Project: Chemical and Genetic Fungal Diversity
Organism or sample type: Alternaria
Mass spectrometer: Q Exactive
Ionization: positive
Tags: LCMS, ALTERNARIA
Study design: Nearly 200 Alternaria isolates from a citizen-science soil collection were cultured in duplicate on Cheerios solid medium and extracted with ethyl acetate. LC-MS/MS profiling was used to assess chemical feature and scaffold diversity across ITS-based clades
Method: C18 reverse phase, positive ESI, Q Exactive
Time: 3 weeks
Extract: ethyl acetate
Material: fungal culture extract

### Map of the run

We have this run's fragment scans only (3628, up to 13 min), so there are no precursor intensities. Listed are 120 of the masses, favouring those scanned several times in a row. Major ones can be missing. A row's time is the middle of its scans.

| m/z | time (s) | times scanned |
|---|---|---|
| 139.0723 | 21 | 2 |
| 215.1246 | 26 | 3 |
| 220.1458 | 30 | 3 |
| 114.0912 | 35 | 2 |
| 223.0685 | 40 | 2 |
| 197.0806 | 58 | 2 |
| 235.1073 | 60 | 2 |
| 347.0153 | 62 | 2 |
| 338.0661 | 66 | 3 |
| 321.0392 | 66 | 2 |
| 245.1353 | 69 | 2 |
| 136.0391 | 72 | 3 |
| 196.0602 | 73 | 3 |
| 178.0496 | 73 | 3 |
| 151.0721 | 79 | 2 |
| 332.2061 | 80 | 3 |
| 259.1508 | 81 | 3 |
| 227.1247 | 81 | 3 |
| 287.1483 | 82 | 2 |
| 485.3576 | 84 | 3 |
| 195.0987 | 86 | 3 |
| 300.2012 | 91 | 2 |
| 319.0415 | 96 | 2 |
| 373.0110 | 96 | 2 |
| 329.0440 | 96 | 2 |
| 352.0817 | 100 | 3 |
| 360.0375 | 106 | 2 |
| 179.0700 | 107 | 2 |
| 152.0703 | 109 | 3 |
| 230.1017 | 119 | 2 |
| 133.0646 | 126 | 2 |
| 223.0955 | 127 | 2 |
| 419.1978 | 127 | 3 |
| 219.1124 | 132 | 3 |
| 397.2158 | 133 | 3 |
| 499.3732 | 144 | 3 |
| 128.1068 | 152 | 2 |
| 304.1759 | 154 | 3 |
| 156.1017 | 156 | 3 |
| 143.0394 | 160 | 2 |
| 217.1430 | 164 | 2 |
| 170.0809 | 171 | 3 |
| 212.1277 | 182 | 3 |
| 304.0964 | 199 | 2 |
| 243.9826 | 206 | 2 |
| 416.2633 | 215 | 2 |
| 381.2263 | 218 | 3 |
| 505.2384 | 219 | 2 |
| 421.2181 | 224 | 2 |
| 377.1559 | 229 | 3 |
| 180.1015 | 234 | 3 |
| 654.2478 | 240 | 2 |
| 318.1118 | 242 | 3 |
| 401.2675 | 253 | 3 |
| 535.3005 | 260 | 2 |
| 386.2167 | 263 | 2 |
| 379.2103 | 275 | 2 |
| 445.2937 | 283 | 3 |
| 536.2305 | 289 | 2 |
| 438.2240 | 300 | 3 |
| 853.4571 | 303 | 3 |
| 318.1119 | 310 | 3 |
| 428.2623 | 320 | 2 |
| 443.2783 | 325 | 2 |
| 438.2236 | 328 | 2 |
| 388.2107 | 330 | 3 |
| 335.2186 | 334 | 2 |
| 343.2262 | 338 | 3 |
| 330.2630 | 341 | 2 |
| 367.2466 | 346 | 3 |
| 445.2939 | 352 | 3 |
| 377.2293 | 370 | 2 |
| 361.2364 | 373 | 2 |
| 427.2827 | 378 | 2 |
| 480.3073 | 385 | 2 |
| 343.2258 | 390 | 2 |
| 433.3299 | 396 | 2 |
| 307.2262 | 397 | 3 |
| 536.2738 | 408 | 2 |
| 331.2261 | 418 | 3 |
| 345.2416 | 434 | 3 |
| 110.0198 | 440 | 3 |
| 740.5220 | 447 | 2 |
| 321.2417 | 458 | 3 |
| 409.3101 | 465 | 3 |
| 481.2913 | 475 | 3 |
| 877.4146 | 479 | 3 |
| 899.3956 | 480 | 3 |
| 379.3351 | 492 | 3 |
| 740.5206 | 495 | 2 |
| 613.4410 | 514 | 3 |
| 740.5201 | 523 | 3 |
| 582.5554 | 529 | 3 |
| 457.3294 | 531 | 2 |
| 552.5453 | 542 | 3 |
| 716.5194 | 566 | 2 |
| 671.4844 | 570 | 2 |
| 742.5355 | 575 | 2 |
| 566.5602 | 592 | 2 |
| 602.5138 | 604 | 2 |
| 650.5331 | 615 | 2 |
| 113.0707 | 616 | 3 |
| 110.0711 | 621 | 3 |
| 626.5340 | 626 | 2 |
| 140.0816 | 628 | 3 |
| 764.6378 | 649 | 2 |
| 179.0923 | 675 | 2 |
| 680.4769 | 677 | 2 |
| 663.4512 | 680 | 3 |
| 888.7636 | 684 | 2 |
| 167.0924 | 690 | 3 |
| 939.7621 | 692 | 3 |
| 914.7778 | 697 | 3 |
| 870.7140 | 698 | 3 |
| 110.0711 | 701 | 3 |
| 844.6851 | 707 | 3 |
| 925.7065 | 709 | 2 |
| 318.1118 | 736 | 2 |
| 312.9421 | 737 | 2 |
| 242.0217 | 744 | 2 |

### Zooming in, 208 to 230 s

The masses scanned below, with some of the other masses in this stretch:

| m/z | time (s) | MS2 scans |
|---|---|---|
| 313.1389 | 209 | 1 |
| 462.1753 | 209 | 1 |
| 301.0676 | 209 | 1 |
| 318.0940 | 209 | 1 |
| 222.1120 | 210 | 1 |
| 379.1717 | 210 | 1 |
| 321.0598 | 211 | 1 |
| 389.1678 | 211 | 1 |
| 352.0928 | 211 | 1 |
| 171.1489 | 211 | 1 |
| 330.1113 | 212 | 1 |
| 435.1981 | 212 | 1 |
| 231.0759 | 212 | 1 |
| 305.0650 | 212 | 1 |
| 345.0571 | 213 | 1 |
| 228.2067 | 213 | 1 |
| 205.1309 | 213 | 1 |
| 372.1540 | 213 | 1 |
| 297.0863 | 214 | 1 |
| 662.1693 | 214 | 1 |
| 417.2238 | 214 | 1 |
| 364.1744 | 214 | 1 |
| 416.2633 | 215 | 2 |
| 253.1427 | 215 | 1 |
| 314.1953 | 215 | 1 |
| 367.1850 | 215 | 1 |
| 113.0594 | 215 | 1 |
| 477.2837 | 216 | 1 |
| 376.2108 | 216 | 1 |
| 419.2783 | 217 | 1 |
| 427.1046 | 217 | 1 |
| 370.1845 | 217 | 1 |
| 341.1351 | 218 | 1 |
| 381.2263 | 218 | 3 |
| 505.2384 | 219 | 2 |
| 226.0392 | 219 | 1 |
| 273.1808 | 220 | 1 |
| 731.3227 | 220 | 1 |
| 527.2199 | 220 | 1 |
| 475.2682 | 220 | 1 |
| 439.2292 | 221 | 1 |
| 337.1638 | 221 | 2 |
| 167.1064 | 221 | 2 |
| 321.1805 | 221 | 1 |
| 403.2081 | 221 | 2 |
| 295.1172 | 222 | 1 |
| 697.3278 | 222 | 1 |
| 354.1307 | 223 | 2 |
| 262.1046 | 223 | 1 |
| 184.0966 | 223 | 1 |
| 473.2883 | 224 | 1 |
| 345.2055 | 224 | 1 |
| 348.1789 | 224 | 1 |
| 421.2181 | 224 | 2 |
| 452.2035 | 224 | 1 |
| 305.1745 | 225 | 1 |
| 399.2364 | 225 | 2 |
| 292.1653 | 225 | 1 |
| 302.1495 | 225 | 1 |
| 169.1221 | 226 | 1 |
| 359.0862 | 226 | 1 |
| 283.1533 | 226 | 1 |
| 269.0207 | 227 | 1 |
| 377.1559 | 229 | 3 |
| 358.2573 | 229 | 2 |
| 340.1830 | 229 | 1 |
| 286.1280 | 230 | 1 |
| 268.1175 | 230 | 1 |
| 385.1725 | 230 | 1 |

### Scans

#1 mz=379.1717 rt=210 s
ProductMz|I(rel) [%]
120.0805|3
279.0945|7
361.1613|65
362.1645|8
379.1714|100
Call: C18H28NaO7+; most likely C18H28O7 as [M+Na]+. No structure assigned.
Peak assignments:
  361.1613: C18H26NaO6+ loss of H2O
  379.1714: C18H28NaO7+ (precursor)

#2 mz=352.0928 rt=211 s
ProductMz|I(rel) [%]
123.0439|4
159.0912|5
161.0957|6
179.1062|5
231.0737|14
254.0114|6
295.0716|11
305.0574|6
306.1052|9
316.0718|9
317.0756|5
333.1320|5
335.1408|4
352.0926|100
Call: Precursor loses 2 H2O to 316.0718. Small ions: 123.0439 C7H7O2+. No formula scored well. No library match.

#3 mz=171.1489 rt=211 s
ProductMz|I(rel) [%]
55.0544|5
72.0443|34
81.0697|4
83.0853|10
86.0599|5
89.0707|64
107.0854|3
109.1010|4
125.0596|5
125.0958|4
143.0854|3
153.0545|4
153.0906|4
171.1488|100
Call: [M+H]+ of C9H18N2O; best candidate, uncertain: 3-Cyclohexyl-1,1-dimethylurea, CN(C)C(=O)NC1CCCCC1.
Chance of each structure for C9H18N2O [M+H]+:
  3-Cyclohexyl-1,1-dimethylurea, CN(C)C(=O)NC1CCCCC1 (61%)
  not listed (39%)
Peak assignments:
  55.0544: C4H7+ loss of C5H12N2O
  72.0443: C3H6NO+ loss of C6H13N
  81.0697: C6H9+ loss of C3H10N2O
  83.0853: C6H11+ loss of C3H8N2O
  86.0599: C4H8NO+ loss of C5H11N
  89.0707: C3H9N2O+ loss of C6H10
  107.0854: C8H11+
  109.1010: C8H13+ loss of CH6N2O
  125.0958: C8H13O+ loss of CH6N2
  171.1488: C9H19N2O+ (precursor)

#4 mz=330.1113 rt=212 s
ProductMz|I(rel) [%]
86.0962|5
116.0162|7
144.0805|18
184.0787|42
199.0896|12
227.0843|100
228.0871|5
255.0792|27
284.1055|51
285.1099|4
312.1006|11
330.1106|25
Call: Ion formula probably C13H20N3O5S+.
Peak assignments:
  86.0962: C5H12N+
  116.0162: C4H6NOS+
  144.0805: C10H10N+ loss of C3H10N2O5S
  184.0787: C9H14NOS+ loss of C4H6N2O4
  199.0896: C9H15N2OS+ loss of C4H5NO4
  227.0843: C10H15N2O2S+ loss of C3H5NO3
  255.0792: C11H15N2O3S+ loss of C2H5NO2
  284.1055: C12H18N3O3S+ loss of CH2O2
  312.1006: C13H18N3O4S+ loss of H2O
  330.1106: C13H20N3O5S+ (precursor)

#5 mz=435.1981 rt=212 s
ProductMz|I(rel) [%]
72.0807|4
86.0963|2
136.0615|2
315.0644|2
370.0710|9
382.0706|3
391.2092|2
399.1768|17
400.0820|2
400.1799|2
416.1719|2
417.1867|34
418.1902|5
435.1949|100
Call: Precursor loses H2O to 417.1867, 2 H2O to 399.1768. Small ions: 136.0615 C5H6N5+, 86.0963 C5H12N+, 72.0807 C4H10N+. Candidate ion formulas, none certain: C19H27N6O6+ 0.44. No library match.

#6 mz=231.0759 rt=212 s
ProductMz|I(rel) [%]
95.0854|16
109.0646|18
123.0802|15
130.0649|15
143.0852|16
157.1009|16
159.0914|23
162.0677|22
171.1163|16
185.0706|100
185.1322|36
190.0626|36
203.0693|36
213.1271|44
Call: Composition C12H11N2O3+; not identified further. This scan alone may not settle the call.

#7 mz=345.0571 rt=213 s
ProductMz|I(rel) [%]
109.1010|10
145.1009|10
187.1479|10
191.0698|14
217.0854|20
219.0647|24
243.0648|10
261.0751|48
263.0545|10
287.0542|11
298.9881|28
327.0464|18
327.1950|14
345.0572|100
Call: Precursor loses H2O to 327.0464. Small ions: 109.1010 C8H13+. No formula scored well. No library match.

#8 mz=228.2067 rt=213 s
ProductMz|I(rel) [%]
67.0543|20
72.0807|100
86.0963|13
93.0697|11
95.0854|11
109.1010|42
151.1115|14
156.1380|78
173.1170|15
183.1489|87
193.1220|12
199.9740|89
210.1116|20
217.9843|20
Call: Composition C12H26N3O+; not identified further. This scan alone may not settle the call.
Peak assignments:
  67.0543: C5H7+ loss of C7H19N3O
  72.0807: C4H10N+ loss of C8H16N2O
  86.0963: C5H12N+ loss of C7H14N2O
  93.0697: C7H9+
  95.0854: C7H11+ loss of C5H15N3O
  109.1010: C8H13+ loss of C4H13N3O
  156.1380: C9H18NO+ loss of C3H8N2
  183.1489: C10H19N2O+ loss of C2H7N

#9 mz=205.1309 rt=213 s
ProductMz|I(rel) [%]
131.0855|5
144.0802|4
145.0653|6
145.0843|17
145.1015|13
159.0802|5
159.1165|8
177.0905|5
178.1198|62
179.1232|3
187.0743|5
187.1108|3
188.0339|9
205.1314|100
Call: Ion formula probably C10H18N2NaO+. This scan alone may not settle the call.
Peak assignments:
  131.0855: C10H11+
  178.1198: C9H17NNaO+ loss of HCN
  205.1314: C10H18N2NaO+ (precursor)

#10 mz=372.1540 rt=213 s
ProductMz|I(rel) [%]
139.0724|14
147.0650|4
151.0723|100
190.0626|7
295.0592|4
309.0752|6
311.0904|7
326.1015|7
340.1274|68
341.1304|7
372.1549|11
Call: Reads as metal adduct ion.

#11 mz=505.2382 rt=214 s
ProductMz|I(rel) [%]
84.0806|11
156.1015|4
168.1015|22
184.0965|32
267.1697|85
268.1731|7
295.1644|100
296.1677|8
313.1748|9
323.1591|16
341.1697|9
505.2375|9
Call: Small ions: 84.0806 C5H10N+. No formula scored well. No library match.

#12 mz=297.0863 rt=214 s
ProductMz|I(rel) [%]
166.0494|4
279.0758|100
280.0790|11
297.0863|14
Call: C16H13N2O4+; most likely C16H12N2O4 as [M+H]+. No structure assigned.
Chance of each structure for C16H12N2O4 [M+H]+:
  3-hydroxy-3-(3-hydroxy-2-oxo-1H-indol-3-yl)-1H-indol-2-one, O=C1Nc2ccccc2C1(O)C1(O)C(=O)Nc2ccccc21 (13%)
  not listed (87%)
Peak assignments:
  166.0494: C8H8NO3+ loss of C8H5NO
  279.0758: C16H11N2O3+ loss of H2O
  297.0863: C16H13N2O4+ (precursor)

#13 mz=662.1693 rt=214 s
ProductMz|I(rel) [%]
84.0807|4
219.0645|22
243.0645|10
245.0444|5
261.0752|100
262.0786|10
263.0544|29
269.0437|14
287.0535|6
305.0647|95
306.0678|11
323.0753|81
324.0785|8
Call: Ion formula probably C30H32NO16+. Another ion of the same compound would help confirm this.
Peak assignments:
  84.0807: C5H10N+
  219.0645: C12H11O4+
  243.0645: C14H11O4+
  245.0444: C13H9O5+
  261.0752: C14H13O5+
  263.0544: C13H11O6+
  269.0437: C15H9O5+
  287.0535: C15H11O6+
  305.0647: C15H13O7+
  323.0753: C15H15O8+

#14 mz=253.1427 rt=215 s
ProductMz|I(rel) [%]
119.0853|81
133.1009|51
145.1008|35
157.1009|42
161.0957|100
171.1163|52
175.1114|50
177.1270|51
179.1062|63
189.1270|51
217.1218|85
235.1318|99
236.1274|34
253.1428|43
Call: Precursor loses H2O to 235.1318, 2 H2O to 217.1218, CH2O2 + H2O to 189.1270. Small ions: 145.1008 C11H13+, 133.1009 C10H13+, 119.0853 C9H11+. No formula scored well. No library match.

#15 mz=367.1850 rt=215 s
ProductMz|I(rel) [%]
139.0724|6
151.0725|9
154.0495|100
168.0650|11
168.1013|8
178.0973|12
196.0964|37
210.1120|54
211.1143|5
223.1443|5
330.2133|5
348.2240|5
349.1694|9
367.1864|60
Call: Ion formula probably C18H27N2O6+. Another ion of the same compound would help confirm this.
Peak assignments:
  154.0495: C7H8NO3+
  168.0650: C8H10NO3+ loss of C10H17NO3
  168.1013: C9H14NO2+ loss of C9H13NO4
  196.0964: C10H14NO3+ loss of C8H13NO3
  210.1120: C11H16NO3+ loss of C7H11NO3
  223.1443: C12H19N2O2+ loss of C6H8O4
  367.1864: C18H27N2O6+ (precursor)

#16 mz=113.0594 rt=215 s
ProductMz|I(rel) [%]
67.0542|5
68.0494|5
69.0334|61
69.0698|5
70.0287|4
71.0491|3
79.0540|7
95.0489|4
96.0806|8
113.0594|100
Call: Composition C6H9O2+; not identified further.
Chance of each structure for C6H10O3 [M+H-H2O]+:
  (Hydroxyethyl)methacrylate, C=C(C)C(=O)OCCO (39%)
  not listed (61%)
Peak assignments:
  67.0542: C5H7+ loss of CH2O2
  69.0334: C4H5O+ loss of C2H4O
  69.0698: C5H9+ loss of CO2
  71.0491: C4H7O+ loss of C2H2O
  95.0489: C6H7O+ loss of H2O
  113.0594: C6H9O2+ (precursor)

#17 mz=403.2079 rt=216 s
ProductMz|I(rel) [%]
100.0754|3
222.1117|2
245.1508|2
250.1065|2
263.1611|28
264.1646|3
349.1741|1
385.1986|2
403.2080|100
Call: C21H32NaO6+; most likely C21H32O6 as [M+Na]+. No structure assigned.
Chance of each structure for C21H32O6 [M+Na]+:
  Tricycloalterfurene C, CC(=CC1CC2(C)OC3=C(CC2O1)C(=O)CCC3O)CCC(O)C(C)(C)O (13%)
  Tricycloalterfurene D, CC(=CC1CC2(C)OC3=C(CC2O1)C(=O)C(O)CC3)CCC(O)C(C)(C)O (13%)
  CC1CC(=O)C2=C(O1)OC1(C)CCC3(O)C(C)(C)C(O)CC(O)C3(C)C1C2 (6%)
  not listed (68%)
Peak assignments:
  245.1508: C14H22NaO2+ loss of C7H10O4
  263.1611: C14H24NaO3+ loss of C7H8O3
  385.1986: C21H30NaO5+ loss of H2O
  403.2080: C21H32NaO6+ (precursor)

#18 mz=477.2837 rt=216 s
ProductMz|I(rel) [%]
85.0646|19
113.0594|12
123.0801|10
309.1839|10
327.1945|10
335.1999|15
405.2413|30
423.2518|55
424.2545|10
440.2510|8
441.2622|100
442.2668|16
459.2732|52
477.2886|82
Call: Precursor loses H2O to 459.2732, 2 H2O to 441.2622, 3 H2O to 423.2518. Small ions: 123.0801 C8H11O+, 113.0594 C6H9O2+, 85.0646 C5H9O+. No formula scored well. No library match.

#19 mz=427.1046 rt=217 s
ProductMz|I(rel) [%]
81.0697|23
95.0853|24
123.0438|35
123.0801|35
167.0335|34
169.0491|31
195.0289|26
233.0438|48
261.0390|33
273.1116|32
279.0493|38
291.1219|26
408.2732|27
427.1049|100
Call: C19H23O9S+; most likely C19H22O9S as [M+H]+. No structure assigned.
Chance of each structure for C19H22O9S [M+H]+:
  Cyclosulfoxicurvularin, CC1CCCC2C(C(=O)c3c(O)cc(O)cc3CC(=O)O1)C(O)(C(=O)O)C[S+]2[O-] (19%)
  not listed (81%)
Peak assignments:
  81.0697: C6H9+
  95.0853: C7H11+
  123.0438: C7H7O2+
  123.0801: C8H11O+
  167.0335: C8H7O4+
  169.0491: C8H9O4+
  195.0289: C9H7O5+
  233.0438: C12H9O5+ loss of C7H14O4S
  261.0390: C13H9O6+ loss of C6H14O3S
  273.1116: C16H17O4+ loss of C3H6O5S
  279.0493: C13H11O7+ loss of C6H12O2S
  291.1219: C16H19O5+ loss of C3H4O4S
  427.1049: C19H23O9S+ (precursor)

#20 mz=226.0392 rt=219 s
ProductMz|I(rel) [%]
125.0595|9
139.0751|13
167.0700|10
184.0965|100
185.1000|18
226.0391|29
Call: No formula scored well. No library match.

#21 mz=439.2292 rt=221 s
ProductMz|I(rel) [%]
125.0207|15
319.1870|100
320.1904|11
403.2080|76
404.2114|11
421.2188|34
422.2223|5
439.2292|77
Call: C21H36NaO8+; most likely C21H36O8 as [M+Na]+. No structure assigned.
Chance of each structure for C21H36O8 [M+Na]+:
  CC1CC2(CO2)C(O)C(C)C(O)C(C)C(=O)OC(C(C)O)C(C)C(O)C(C)C1=O (12%)
  CCC1OC(=O)C(C)C(O)C(C)C(=O)C(C)(O)CC(C)C(=O)C(C)C(O)C1(C)O (in silico) (4%)
  not listed (84%)
Peak assignments:
  125.0207: C4H6NaO3+
  319.1870: C17H28NaO4+ loss of C4H8O4
  421.2188: C21H34NaO7+ loss of H2O
  439.2292: C21H36NaO8+ (precursor)

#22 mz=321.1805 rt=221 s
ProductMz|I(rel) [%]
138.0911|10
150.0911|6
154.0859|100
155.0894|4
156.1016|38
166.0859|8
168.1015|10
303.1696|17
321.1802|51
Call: Level 4: C17H25N2O4+.
Peak assignments:
  138.0911: C8H12NO+ loss of C9H13NO3
  150.0911: C9H12NO+ loss of C8H13NO3
  154.0859: C8H12NO2+ loss of C9H13NO2
  156.1016: C8H14NO2+ loss of C9H11NO2
  166.0859: C9H12NO2+ loss of C8H13NO2
  168.1015: C9H14NO2+ loss of C8H11NO2
  303.1696: C17H23N2O3+ loss of H2O
  321.1802: C17H25N2O4+ (precursor)

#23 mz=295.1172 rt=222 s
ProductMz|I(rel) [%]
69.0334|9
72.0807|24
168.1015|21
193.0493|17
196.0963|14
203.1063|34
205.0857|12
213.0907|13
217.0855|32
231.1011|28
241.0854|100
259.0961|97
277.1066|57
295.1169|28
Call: C15H19O6+; most likely C15H18O6 as [M+H]+. No structure assigned.
Chance of each structure for C15H18O6 [M+H]+:
  COc1cc(O)c2c(c1)C1CC(O)C(O)CC1(C)OC2=O (29%)
  Scytalol A, COc1cc(O)c2c(c1)C(O)C1CC(C)(O)OCC1C2=O (3%)
  not listed (68%)
Peak assignments:
  69.0334: C4H5O+
  193.0493: C10H9O4+ loss of C5H10O2
  203.1063: C13H15O2+ loss of C2H4O4
  205.0857: C12H13O3+ loss of C3H6O3
  213.0907: C14H13O2+
  217.0855: C13H13O3+ loss of C2H6O3
  231.1011: C14H15O3+ loss of CH2O2 + H2O
  241.0854: C15H13O3+ loss of 3 H2O
  259.0961: C15H15O4+ loss of 2 H2O
  277.1066: C15H17O5+ loss of H2O
  295.1169: C15H19O6+ (precursor)

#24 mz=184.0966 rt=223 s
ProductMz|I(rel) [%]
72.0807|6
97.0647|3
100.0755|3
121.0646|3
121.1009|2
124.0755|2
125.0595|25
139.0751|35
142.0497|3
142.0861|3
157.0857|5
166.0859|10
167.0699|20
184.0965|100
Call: Composition C9H14NO3+; not identified further.
Peak assignments:
  72.0807: C4H10N+ loss of C5H4O3
  97.0647: C6H9O+ loss of C3H5NO2
  100.0755: C5H10NO+ loss of C4H4O2
  121.0646: C8H9O+ loss of CH5NO2
  124.0755: C7H10NO+ loss of C2H4O2
  125.0595: C7H9O2+ loss of C2H5NO
  139.0751: C8H11O2+ loss of CH3NO
  142.0497: C6H8NO3+ loss of C3H6
  142.0861: C7H12NO2+ loss of C2H2O
  157.0857: C8H13O3+ loss of HCN
  166.0859: C9H12NO2+ loss of H2O
  167.0699: C9H11O3+ loss of NH3
  184.0965: C9H14NO3+ (precursor)

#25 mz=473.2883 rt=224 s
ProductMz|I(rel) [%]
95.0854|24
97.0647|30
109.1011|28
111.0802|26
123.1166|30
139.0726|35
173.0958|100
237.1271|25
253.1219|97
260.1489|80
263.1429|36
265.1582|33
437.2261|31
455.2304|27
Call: Ion formula probably C28H41O6+.
Chance of each structure for C28H40O6 [M+H]+:
  CC1CC(C(C)(O)C2CCC3C4C5OC5C5(O)CC=CC(=O)C5(C)C4CCC32C)OC(=O)C1C (15%)
  not listed (85%)
Peak assignments:
  95.0854: C7H11+
  97.0647: C6H9O+
  109.1011: C8H13+
  111.0802: C7H11O+
  123.1166: C9H15+
  173.0958: C12H13O+
  237.1271: C17H17O+
  253.1219: C17H17O2+
  265.1582: C19H21O+

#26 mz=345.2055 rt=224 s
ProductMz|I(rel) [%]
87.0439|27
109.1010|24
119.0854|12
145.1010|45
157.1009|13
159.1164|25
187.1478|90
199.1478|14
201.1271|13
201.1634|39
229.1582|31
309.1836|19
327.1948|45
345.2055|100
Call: Composition C21H29O4+; not identified further.
Peak assignments:
  87.0439: C4H7O2+
  109.1010: C8H13+
  119.0854: C9H11+
  145.1010: C11H13+
  157.1009: C12H13+ loss of C9H16O4
  159.1164: C12H15+ loss of C9H14O4
  187.1478: C14H19+ loss of C7H10O4
  199.1478: C15H19+ loss of C6H10O4
  201.1271: C14H17O+ loss of C7H12O3
  201.1634: C15H21+ loss of C6H8O4
  229.1582: C16H21O+ loss of C5H8O3
  309.1836: C21H25O2+ loss of 2 H2O
  327.1948: C21H27O3+ loss of H2O
  345.2055: C21H29O4+ (precursor)

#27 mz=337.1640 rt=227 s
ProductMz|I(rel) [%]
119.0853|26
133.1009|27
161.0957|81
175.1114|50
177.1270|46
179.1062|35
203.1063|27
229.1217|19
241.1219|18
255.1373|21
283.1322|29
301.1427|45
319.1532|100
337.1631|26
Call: Composition C18H25O6+; not identified further.
Peak assignments:
  119.0853: C9H11+
  133.1009: C10H13+
  161.0957: C11H13O+ loss of C7H12O5
  175.1114: C12H15O+ loss of C6H10O5
  177.1270: C12H17O+ loss of C6H8O5
  179.1062: C11H15O2+ loss of C7H10O4
  203.1063: C13H15O2+ loss of C5H10O4
  229.1217: C15H17O2+ loss of C3H8O4
  241.1219: C16H17O2+
  255.1373: C17H19O2+
  283.1322: C18H19O3+ loss of 3 H2O
  301.1427: C18H21O4+ loss of 2 H2O
  319.1532: C18H23O5+ loss of H2O
  337.1631: C18H25O6+ (precursor)

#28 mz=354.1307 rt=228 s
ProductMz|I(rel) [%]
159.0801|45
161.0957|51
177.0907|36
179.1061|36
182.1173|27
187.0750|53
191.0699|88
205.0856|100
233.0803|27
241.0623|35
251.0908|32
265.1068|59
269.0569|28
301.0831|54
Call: Reads as calcium adduct ion (CaC11H26N2O8+).

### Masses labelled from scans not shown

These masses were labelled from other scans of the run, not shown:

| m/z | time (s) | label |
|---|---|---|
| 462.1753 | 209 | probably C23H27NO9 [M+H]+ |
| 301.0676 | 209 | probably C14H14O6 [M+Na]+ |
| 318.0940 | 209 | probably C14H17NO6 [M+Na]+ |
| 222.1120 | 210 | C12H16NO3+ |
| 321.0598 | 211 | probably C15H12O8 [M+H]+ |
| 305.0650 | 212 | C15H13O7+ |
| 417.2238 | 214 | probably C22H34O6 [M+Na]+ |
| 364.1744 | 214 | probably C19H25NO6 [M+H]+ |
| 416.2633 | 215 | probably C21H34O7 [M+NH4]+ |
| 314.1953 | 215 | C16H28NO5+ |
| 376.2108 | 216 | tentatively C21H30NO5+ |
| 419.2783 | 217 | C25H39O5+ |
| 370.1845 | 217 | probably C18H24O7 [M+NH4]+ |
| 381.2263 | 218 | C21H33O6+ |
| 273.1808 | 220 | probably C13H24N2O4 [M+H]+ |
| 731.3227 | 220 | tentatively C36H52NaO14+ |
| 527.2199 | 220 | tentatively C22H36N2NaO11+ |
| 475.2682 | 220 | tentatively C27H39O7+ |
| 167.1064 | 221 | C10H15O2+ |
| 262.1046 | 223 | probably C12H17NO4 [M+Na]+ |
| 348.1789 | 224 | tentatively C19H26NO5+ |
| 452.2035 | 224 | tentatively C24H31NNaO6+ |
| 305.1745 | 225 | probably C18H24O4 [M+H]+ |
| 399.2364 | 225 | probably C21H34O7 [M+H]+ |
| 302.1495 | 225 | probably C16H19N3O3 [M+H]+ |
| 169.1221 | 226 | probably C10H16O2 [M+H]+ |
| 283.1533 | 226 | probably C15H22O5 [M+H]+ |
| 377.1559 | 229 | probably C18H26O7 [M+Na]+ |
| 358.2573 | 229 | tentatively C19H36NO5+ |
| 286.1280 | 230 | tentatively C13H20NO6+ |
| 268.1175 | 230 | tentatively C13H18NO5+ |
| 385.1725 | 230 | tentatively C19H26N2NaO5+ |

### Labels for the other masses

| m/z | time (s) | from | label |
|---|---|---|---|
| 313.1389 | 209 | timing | probably [M+NH4]+ of the molecule that gives 318.0940 (C14H17NO6) |
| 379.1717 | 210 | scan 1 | probably C18H28O7 [M+Na]+ |
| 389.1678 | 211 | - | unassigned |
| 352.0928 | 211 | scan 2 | unassigned |
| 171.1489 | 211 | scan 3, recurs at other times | tentatively 3-Cyclohexyl-1,1-dimethylurea, C9H18N2O [M+H]+ (perhaps background, or a peak's tail) |
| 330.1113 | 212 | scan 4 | tentatively C13H20N3O5S+ |
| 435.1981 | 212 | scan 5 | unassigned |
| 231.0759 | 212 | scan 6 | probably C12H11N2O3+ |
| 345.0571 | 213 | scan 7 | unassigned |
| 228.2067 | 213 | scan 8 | probably C12H26N3O+ |
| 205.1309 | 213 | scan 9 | tentatively C10H18N2NaO+ |
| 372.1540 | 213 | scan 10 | probably a metal adduct ion |
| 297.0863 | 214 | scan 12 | probably C16H12N2O4 [M+H]+ |
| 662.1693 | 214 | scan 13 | tentatively C30H32NO16+ |
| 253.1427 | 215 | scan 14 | unassigned |
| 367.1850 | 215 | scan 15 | tentatively C18H27N2O6+ |
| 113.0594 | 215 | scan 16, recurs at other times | C6H9O2+ (perhaps background, or a peak's tail) |
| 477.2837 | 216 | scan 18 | unassigned |
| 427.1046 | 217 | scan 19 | probably C19H22O9S [M+H]+ |
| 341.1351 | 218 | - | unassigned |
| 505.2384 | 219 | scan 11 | unassigned |
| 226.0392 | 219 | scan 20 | unassigned |
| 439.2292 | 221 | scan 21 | probably C21H36O8 [M+Na]+ |
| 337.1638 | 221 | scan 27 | C18H25O6+ |
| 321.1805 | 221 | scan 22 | C17H25N2O4+ |
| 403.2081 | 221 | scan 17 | probably C21H32O6 [M+Na]+ |
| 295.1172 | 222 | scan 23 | probably C15H18O6 [M+H]+ |
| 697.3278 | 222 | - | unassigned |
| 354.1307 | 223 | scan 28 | probably a calcium adduct ion |
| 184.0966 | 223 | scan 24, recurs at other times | C9H14NO3+ (perhaps background, or a peak's tail) |
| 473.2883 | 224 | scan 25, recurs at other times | tentatively C28H41O6+ (perhaps background, or a peak's tail) |
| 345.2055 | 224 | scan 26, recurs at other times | C21H29O4+ (perhaps background, or a peak's tail) |
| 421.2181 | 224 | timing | probably [M+Na]+ of the molecule that gives 399.2364 (C21H34O7) |
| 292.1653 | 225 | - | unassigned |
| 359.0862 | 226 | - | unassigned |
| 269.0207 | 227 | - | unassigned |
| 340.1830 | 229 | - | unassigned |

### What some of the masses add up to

- At 209 s, 2 masses probably come from one molecule, C14H17NO6: 318.0940 [M+Na]+ and 313.1389 [M+NH4]+.
- At 225 s, 2 masses probably come from one molecule, C21H34O7: 399.2364 [M+H]+ and 421.2181 [M+Na]+.